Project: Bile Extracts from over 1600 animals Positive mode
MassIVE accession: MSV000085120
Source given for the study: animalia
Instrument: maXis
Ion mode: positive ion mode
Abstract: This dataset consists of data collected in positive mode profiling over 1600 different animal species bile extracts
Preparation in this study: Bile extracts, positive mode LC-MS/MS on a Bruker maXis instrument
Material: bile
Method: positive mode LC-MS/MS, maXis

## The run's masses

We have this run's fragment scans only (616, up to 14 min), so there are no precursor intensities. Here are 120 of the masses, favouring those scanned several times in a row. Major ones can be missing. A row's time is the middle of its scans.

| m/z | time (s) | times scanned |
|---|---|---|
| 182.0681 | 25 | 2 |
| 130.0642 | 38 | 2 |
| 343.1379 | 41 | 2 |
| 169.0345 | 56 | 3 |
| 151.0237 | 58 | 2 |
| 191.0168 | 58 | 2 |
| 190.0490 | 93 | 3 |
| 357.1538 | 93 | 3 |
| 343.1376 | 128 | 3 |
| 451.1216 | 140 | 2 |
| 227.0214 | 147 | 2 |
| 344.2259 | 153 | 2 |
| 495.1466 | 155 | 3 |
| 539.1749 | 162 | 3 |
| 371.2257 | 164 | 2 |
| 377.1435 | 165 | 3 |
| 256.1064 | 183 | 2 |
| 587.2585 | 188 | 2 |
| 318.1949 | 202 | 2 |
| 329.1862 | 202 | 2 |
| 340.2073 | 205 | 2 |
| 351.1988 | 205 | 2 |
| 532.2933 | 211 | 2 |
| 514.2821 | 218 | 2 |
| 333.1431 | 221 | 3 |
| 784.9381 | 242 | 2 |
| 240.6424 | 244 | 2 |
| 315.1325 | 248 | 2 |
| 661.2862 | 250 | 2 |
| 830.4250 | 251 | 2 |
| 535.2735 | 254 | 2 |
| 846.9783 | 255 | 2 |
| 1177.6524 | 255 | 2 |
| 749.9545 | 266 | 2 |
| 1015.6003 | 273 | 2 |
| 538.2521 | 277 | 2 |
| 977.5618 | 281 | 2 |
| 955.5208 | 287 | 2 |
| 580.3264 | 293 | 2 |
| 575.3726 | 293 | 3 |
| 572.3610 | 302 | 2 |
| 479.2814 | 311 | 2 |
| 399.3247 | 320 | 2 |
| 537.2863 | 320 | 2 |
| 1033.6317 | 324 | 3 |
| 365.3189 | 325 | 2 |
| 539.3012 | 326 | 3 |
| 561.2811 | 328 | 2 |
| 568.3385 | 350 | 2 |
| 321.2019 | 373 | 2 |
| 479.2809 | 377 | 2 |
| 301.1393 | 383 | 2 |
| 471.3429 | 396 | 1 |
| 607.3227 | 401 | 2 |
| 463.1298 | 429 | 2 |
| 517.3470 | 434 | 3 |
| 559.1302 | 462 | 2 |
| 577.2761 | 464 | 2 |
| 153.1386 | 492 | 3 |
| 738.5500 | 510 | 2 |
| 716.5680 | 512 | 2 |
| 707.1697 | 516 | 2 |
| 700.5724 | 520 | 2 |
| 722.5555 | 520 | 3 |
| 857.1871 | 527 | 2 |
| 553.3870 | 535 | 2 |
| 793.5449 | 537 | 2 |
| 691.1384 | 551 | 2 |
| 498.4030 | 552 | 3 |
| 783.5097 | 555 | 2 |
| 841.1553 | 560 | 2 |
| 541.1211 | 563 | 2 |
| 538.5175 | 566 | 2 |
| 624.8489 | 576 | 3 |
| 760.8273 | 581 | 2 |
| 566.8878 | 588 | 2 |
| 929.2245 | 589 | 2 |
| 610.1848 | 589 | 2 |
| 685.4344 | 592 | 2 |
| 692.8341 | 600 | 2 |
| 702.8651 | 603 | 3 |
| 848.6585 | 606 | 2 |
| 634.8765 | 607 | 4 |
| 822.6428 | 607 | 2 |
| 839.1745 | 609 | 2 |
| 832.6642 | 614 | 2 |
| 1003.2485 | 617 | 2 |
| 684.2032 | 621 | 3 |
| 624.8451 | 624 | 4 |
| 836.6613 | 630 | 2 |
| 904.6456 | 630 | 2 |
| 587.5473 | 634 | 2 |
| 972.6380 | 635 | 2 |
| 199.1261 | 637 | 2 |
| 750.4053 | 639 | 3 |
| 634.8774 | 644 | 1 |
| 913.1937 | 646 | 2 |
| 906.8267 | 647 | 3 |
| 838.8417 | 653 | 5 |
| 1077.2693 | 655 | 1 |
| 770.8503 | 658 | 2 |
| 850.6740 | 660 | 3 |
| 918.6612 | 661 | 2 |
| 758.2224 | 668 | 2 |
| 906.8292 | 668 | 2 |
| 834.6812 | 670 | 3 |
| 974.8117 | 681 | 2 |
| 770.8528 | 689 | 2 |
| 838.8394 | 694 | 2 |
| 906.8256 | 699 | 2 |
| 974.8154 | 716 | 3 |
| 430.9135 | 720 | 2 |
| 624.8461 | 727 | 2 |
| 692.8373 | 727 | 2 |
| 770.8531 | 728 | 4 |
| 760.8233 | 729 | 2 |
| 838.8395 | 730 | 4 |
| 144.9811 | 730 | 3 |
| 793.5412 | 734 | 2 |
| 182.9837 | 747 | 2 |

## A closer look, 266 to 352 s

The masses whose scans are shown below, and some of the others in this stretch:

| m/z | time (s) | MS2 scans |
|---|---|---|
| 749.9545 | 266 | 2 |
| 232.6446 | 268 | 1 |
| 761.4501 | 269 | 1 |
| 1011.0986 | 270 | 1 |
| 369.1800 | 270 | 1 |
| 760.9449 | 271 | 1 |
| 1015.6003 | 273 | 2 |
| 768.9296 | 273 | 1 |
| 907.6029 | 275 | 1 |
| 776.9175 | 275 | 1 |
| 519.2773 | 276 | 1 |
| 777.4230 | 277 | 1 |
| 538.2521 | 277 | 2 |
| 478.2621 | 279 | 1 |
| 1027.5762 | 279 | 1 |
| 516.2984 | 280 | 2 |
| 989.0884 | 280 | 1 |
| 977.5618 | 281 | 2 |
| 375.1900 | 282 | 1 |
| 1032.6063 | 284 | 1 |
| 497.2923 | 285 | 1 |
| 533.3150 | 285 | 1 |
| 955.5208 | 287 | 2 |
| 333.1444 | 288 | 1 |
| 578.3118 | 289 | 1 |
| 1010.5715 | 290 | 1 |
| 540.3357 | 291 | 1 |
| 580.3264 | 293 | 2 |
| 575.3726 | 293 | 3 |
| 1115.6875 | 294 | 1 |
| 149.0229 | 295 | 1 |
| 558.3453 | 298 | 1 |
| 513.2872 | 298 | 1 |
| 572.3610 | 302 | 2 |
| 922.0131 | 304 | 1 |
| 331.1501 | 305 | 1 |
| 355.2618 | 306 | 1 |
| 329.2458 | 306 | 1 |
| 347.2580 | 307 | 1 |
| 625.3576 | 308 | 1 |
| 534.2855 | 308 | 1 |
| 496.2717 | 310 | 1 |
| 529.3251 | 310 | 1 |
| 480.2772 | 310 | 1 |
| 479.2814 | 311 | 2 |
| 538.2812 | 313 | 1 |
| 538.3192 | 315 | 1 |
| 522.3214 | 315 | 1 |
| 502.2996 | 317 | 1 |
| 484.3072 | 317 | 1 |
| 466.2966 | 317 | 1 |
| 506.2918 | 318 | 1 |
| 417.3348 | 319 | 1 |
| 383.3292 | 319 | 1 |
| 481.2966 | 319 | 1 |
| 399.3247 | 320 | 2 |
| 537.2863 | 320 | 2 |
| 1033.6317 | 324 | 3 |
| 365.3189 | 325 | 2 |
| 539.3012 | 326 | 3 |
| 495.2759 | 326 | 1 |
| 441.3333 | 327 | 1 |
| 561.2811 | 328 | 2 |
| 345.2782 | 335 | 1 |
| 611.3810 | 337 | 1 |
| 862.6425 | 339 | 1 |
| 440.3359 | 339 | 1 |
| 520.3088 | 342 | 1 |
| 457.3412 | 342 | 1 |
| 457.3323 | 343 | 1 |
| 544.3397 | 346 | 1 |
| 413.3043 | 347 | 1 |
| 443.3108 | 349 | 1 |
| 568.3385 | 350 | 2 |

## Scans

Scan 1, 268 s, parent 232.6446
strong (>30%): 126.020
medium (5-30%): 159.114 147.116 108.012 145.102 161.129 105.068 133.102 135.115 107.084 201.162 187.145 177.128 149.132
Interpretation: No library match. No formula scored well.

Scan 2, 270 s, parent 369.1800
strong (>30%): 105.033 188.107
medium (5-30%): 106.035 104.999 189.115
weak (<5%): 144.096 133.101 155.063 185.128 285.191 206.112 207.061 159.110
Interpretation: C21H25N2O4+; most likely C21H24N2O4 as [M+H]+. No structure assigned.

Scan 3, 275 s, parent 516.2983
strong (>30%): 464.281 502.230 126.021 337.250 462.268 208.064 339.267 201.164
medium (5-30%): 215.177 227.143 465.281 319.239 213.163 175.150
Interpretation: Assigned product ions: 462.268 C26H40NO4S+, 337.250 C24H33O+, 126.021 C2H8NO3S+. Ion formula C26H46NO7S+; adduct and structure open. Likely class: Steroids and steroid derivatives.

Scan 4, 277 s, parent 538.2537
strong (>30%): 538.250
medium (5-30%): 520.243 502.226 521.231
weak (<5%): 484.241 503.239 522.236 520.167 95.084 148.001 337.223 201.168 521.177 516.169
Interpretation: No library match. Candidate ion formulas, none certain: C29H36N3O7+, score 0.71. If right, neutral C29H35N3O7, [M+H]+. Losses from the precursor: H2O to 520.243.

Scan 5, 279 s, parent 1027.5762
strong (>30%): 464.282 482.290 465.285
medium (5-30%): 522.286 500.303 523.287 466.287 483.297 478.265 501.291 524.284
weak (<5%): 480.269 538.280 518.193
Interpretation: Best ion formula, uncertain: C52H92NaO14S2+. Another ion of the same compound would help confirm this.

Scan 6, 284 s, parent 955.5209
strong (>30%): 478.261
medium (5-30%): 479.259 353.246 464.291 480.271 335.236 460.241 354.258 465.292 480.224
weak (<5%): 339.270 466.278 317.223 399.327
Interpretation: C52H79N2O10S2+; most likely C26H39NO5S as [2M+H]+. No structure assigned. Another ion of the same compound would help confirm this.

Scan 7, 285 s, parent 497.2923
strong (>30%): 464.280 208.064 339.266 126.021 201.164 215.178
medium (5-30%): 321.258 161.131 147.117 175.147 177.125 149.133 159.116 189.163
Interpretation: C27H45O6S+; most likely C27H48O8S as [M+H-2H2O]+. No structure assigned. A better scan would help confirm this.
Ranked candidates for C27H48O8S [M+H-2H2O]+: CC(COS(=O)(=O)O)C(O)CCC(C)C1CCC2C3C(O)CC4CC(O)CCC4(C)C3CC(O)C12C (0.04); CC(CO)C(CCC(C)C1CCC2C3C(O)CC4CC(O)CCC4(C)C3CC(O)C12C)OS(=O)(=O)O (in silico) (0.03); 5b-Cyprinol sulfate, CC(CCCC(CO)COS(=O)(=O)O)C1CCC2C3C(O)CC4CC(O)CCC4(C)C3CC(O)C12C (0.03); other (0.90)

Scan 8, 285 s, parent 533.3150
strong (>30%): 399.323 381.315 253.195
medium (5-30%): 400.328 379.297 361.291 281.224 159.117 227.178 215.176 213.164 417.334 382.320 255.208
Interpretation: Ion formula C27H49O8S+; adduct and structure open. Likely class: Steroids and steroid derivatives.

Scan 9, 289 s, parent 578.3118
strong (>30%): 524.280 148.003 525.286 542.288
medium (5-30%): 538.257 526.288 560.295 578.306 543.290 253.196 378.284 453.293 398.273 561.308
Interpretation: C29H49NNaO7S+; most likely C29H49NO7S as [M+Na]+. No structure assigned.
Ranked candidates for C29H49NO7S [M+Na]+: CC(=CCCC(C)C1CCC2C3C(O)CC4CC(O)CCC4(C)C3CC(O)C12C)C(=O)NCCS(=O)(=O)O (in silico) (0.14); other (0.86)

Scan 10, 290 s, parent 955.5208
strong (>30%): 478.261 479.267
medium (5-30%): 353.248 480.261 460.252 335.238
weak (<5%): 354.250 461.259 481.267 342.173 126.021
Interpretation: Best ion formula, uncertain: C52H79N2O10S2+. Another ion of the same compound would help confirm this.

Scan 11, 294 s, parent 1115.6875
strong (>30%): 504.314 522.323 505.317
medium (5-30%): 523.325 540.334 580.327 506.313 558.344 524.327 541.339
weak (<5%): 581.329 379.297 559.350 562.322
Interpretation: Ion formula C58H103N2O14S2+; adduct and structure open.

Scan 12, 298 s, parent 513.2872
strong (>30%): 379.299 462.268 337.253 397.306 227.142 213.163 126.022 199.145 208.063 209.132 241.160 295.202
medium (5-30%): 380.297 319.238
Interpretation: Ion formula C27H45O7S+; adduct and structure open. Likely class: Steroids and steroid derivatives. A better scan would help confirm this.

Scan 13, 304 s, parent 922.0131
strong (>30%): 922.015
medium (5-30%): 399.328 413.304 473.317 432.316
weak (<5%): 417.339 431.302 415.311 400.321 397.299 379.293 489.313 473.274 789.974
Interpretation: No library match. No formula scored well. Losses from the precursor: C5H8O4 to 789.974.

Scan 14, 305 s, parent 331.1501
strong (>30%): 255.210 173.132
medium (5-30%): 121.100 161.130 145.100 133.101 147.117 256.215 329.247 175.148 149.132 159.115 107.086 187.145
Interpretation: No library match. No formula scored well. Low-mass fragments fit 173.132 C13H17+, 147.117 C11H15+, 133.101 C10H13+, 107.086 C8H11+.

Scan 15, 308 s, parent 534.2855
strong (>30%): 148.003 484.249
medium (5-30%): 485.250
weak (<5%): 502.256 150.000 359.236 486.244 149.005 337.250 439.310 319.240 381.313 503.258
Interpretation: Best ion formula, uncertain: C27H45NNaO6S+. Another ion of the same compound would help confirm this.

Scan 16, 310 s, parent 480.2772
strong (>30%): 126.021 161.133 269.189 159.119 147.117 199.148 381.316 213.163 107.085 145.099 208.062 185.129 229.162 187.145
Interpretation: Best ion formula, uncertain: C26H42NO5S+.

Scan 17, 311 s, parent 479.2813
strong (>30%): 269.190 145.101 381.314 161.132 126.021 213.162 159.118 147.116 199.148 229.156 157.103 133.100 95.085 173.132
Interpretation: Best ion formula, uncertain: C27H43O5S+. A better scan would help confirm this.

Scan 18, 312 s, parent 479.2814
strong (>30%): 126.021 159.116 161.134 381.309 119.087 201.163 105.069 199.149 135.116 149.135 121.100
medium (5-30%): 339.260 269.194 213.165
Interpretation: Best ion formula, uncertain: C27H43O5S+. A better scan would help confirm this.

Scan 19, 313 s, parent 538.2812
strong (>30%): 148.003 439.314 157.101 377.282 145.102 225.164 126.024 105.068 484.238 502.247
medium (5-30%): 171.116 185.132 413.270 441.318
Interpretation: C26H45NNaO7S+; most likely C26H45NO7S as [M+Na]+. No structure assigned. Likely class: Steroids and steroid derivatives. A better scan would help confirm this.
Ranked candidates for C26H45NO7S [M+Na]+: CC(CCC(=O)NCCS(=O)(=O)O)C1CCC2C3CC(O)C4CC(O)CCC4(C)C3CC(O)C12C (0.05); CC(CCC(=O)NCCS(=O)(=O)O)C1C(O)CC2C3C(O)CC4CC(O)CCC4(C)C3CCC21C (0.04); CC(CCC(=O)NCCS(=O)(=O)O)C1CCC2C3(O)CCC4CC(O)CCC4(C)C3CC(O)C12C (0.03); CC(CCC(=O)NCCS(=O)(=O)O)C1CCC2C3C(O)CC4CC(O)CCC4(C)C3C(O)CC12C (0.03); other (0.85)

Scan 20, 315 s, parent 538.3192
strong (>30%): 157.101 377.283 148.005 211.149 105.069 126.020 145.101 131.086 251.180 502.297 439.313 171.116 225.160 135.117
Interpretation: Best ion formula, uncertain: C29H48NO6S+. A better scan would help confirm this.

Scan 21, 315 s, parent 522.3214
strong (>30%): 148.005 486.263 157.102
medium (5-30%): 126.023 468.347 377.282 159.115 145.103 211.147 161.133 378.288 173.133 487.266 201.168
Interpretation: C29H48NO5S+; most likely C29H51NO7S as [M+H-2H2O]+. No structure assigned. Likely class: Steroids and steroid derivatives. A better scan would help confirm this.

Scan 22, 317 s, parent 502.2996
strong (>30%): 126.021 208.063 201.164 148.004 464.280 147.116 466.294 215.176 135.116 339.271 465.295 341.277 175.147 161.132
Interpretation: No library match. No formula scored well. Low-mass fragments fit 161.132 C12H17+.

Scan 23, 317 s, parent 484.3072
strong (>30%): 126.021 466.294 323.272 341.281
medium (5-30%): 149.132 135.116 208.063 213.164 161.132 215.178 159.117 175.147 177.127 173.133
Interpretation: Neutral formula C26H45NO5S ([M+H]+); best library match Taurolithocholic acid, SMILES CC(CCC(=O)NCCS(=O)(=O)O)C1CCC2C3CCC4CC(O)CCC4(C)C3CCC12C. Ambiguous: CC(CCC(=O)NCCS(=O)(=O)O)C1CCC2C3CCC4CCCCC4(C)C3CC(O)C12C fits too.

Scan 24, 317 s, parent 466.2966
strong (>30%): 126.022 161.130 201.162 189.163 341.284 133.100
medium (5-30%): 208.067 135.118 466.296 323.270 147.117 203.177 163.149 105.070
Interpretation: Appears at about the same time as scan 23, and together they fit one molecule, C26H45NO5S, as [M+H]+ there and [M+H-H2O]+ here. Assigned product ions: 201.162 C15H21+, 189.163 C14H21+, 133.100 C10H13+, 126.022 C2H8NO3S+. Taurolithocholic acid, CC(CCC(=O)NCCS(=O)(=O)O)C1CCC2C3CCC4CC(O)CCC4(C)C3CCC12C or a close isomer (C26H45NO5S, [M+H-H2O]+). Likely class: Steroids and steroid derivatives.
Ranked candidates for C26H45NO5S [M+H-H2O]+: Taurolithocholic acid, CC(CCC(=O)NCCS(=O)(=O)O)C1CCC2C3CCC4CC(O)CCC4(C)C3CCC12C (0.48); CC(CCC(=O)NCCS(=O)(=O)O)C1CCC2C3C(O)CC4CCCCC4(C)C3CCC12C (0.04); CC(CCC(=O)NCCS(=O)(=O)O)C1CCC2C3CCC4CC(O)CCC4(C)C3CC(C)C12 (0.03); other (0.45)

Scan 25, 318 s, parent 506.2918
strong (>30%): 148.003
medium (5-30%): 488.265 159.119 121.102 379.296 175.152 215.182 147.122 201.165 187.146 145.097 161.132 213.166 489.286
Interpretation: Appears at about the same time as scan 23, and together they fit one molecule, C26H45NO5S, as [M+H]+ there and [M+Na]+ here. The ion is then C26H45NNaO5S+.
Ranked candidates for C26H45NO5S [M+Na]+: CC(CCC(=O)NCCS(=O)(=O)O)C1CCC2C3C(O)CC4CCCCC4(C)C3CCC12C (0.17); Taurolithocholic acid, CC(CCC(=O)NCCS(=O)(=O)O)C1CCC2C3CCC4CC(O)CCC4(C)C3CCC12C (0.06); other (0.77)

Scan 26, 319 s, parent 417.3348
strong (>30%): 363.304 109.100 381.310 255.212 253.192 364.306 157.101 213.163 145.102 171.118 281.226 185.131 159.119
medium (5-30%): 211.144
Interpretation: Ion formula C27H45O3+; adduct and structure open.

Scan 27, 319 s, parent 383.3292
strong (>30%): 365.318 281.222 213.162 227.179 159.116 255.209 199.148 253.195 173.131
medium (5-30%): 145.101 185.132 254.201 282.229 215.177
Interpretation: Peaks explained: 365.318 C27H41+, 255.209 C19H27+, 227.179 C17H23+, 213.162 C16H21+, 199.148 C15H19+, 159.116 C12H15+. C27H43O+; most likely C27H46O3 as [M+H-2H2O]+. No structure assigned.
Ranked candidates for C27H46O3 [M+H-2H2O]+: CC(C)=CCCC(C)C1CCC2C3C(O)CC4CC(O)CCC4(C)C3CC(O)C12C (0.11); other (0.89)

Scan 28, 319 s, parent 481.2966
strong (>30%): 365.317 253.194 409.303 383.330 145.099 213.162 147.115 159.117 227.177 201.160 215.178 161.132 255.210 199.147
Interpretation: Peaks explained: 383.330 C27H43O+, 253.194 C19H25+, 213.162 C16H21+, 159.117 C12H15+, 147.115 C11H15+, 145.099 C11H13+. C27H45O5S+; most likely C27H48O7S as [M+H-2H2O]+. No structure assigned.

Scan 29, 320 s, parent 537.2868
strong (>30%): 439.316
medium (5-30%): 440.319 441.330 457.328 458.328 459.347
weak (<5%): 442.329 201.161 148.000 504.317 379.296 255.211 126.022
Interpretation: C27H46NaO7S+; most likely C27H46O7S as [M+Na]+. No structure assigned. Likely class: Steroids and steroid derivatives.

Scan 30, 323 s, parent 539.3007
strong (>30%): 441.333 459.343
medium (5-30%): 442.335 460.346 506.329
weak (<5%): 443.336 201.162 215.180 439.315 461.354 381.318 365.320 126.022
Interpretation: Peaks explained: 459.343 C27H48NaO4+, 441.333 C27H46NaO3+. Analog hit: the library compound | CC(CCCC(C)(O)COS(=O)(=O)O)C1CCC2C3C(O)CC4CC(O)CCC4(C)C3CC(O)C12C | [M+Na]+ | delta -15.9949 | -O. 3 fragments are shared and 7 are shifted. Ion C27H48NaO7S+, neutral C27H48O7S. Suggests one oxygen fewer (a deoxy form). The link is tentative.

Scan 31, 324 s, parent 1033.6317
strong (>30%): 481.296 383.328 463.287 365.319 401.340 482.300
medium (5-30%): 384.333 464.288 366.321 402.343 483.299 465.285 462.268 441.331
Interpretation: Elutes with scan 28, and together they fit one molecule, C27H48O7S, as [M+H-2H2O]+ there and [2M+H]+ here. That would make the ion C54H97O14S2+.

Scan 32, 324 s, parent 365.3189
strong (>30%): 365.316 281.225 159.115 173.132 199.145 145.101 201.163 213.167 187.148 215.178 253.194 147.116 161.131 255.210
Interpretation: Best ion formula, uncertain: C27H41+.

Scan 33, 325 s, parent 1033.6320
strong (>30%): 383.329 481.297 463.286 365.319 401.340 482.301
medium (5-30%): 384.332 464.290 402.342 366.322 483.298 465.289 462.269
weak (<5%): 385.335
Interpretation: Comes out with scan 28, and together they fit one molecule, C27H48O7S, as [M+H-2H2O]+ there and [2M+H]+ here. So this ion is probably C54H97O14S2+.

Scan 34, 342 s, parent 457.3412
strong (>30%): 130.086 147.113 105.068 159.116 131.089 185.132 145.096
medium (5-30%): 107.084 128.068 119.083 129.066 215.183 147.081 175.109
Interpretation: Fragment formulas: 147.113 C6H15N2O2+, 130.086 C6H12NO2+, 105.068 C8H9+. Best ion formula, uncertain: C28H45N2O3+.

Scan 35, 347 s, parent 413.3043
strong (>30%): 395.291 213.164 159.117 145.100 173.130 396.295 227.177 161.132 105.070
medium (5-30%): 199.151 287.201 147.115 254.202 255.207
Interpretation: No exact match. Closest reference: trihydroxycholestanoic acid, CC(CCCC(C)C1CCC2C3C(O)CC4CC(O)CCC4(C)C3CC(O)C12C)C(=O)O ([M+H-2H2O]+ 415.3207), shifted by -2.0157 (-H2). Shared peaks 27, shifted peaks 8. Ion formula C27H41O3+. Treat the relationship as a lead only.

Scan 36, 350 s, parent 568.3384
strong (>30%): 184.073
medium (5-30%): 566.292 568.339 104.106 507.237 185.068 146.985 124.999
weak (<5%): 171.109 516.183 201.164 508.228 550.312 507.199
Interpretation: Probably LPC 22:6, C30H50NO7P, as [M+H]+.

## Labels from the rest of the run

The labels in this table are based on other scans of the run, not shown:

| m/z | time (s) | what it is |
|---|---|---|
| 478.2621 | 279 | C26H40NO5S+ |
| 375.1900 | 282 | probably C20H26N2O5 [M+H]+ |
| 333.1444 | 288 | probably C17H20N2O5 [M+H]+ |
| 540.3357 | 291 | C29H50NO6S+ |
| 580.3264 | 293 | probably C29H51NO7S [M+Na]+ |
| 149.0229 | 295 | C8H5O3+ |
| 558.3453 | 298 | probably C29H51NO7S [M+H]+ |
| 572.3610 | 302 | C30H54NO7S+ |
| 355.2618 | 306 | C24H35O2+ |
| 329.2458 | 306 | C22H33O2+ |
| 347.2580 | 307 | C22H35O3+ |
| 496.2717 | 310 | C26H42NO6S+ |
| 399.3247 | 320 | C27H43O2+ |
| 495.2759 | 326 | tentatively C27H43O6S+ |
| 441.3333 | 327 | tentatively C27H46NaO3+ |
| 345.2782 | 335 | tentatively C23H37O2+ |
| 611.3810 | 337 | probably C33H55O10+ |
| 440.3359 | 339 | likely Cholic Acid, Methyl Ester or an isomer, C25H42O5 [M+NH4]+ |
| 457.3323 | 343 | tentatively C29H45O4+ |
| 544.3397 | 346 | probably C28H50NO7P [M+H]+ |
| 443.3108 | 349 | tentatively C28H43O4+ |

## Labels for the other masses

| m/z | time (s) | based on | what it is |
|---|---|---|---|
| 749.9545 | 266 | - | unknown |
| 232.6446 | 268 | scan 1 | unknown |
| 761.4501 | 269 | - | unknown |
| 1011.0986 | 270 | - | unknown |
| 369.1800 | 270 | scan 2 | probably C21H24N2O4 [M+H]+ |
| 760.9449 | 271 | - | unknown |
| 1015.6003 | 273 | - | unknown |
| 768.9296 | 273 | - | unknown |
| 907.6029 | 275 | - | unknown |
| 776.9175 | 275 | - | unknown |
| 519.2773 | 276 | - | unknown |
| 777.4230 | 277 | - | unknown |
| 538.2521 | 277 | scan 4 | unknown |
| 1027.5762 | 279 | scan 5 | tentatively C52H92NaO14S2+ |
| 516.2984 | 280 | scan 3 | C26H46NO7S+ |
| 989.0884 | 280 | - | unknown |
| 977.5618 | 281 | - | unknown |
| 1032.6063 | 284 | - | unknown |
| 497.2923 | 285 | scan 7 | probably C27H48O8S [M+H-2H2O]+ |
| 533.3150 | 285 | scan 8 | C27H49O8S+ |
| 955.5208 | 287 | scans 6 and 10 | probably C26H39NO5S [2M+H]+ |
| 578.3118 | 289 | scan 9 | probably C29H49NO7S [M+Na]+ |
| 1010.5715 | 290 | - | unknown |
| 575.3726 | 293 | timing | probably [M+NH4]+ of the molecule that gives 558.3453 (C29H51NO7S) |
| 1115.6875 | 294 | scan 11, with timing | probably [2M+H]+ of the molecule that gives 558.3453 (C29H51NO7S) |
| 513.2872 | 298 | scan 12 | probably C27H45O7S+ |
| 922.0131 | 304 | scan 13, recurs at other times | unknown (perhaps background, or a peak's tail) |
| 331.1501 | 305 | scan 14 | unknown |
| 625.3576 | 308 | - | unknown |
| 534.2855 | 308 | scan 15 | tentatively C27H45NNaO6S+ |
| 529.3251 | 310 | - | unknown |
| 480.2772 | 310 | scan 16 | tentatively C26H42NO5S+ |
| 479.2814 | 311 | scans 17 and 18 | tentatively C27H43O5S+ |
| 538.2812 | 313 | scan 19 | probably C26H45NO7S [M+Na]+ |
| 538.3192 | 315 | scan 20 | tentatively C29H48NO6S+ |
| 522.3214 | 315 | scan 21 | probably C29H51NO7S [M+H-2H2O]+ |
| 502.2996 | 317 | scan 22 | unknown |
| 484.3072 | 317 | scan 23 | putatively Taurolithocholic acid or an isomer, C26H45NO5S [M+H]+ |
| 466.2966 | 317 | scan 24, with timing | probably [M+H-H2O]+ of the molecule that gives 484.3072 (putatively Taurolithocholic acid or an isomer) |
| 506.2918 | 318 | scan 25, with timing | probably [M+Na]+ of the molecule that gives 484.3072 (putatively Taurolithocholic acid or an isomer) |
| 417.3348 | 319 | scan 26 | C27H45O3+ |
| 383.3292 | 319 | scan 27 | probably C27H46O3 [M+H-2H2O]+ |
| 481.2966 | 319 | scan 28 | probably C27H48O7S [M+H-2H2O]+ |
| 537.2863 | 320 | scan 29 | probably C27H46O7S [M+Na]+ |
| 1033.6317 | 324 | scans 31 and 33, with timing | probably [2M+H]+ of the molecule that gives 481.2966 (C27H48O7S) |
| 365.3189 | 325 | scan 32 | tentatively C27H41+ |
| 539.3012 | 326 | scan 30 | probably C27H48O7S [M+Na]+ |
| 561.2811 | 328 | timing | probably [M+2Na-H]+ of the molecule that gives 539.3012 (C27H48O7S) |
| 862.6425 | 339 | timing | probably [2M+NH4]+ of the molecule that gives 440.3359 (likely Cholic Acid, Methyl Ester or an isomer) |
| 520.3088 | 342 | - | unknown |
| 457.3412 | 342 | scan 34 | tentatively C28H45N2O3+ |
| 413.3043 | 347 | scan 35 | C27H41O3+ |
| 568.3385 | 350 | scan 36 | likely LPC 22:6, C30H50NO7P [M+H]+ |

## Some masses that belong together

- At 298 s, 3 masses probably come from one molecule, C29H51NO7S: 558.3453 [M+H]+, 575.3726 [M+NH4]+ and 1115.6875 [2M+H]+.
- At 317 s, 3 masses probably come from one molecule, putatively Taurolithocholic acid or an isomer (C26H45NO5S): 484.3072 [M+H]+, 506.2918 [M+Na]+ and 466.2966 [M+H-H2O]+.
- At 319 s, 2 masses probably come from one molecule, C27H48O7S: 481.2966 [M+H-2H2O]+ and 1033.6317 [2M+H]+.
- At 326 s, 2 masses probably come from one molecule, C27H48O7S: 539.3012 [M+Na]+ and 561.2811 [M+2Na-H]+.
- At 339 s, 2 masses probably come from one molecule, likely Cholic Acid, Methyl Ester or an isomer (C25H42O5): 440.3359 [M+NH4]+ and 862.6425 [2M+NH4]+.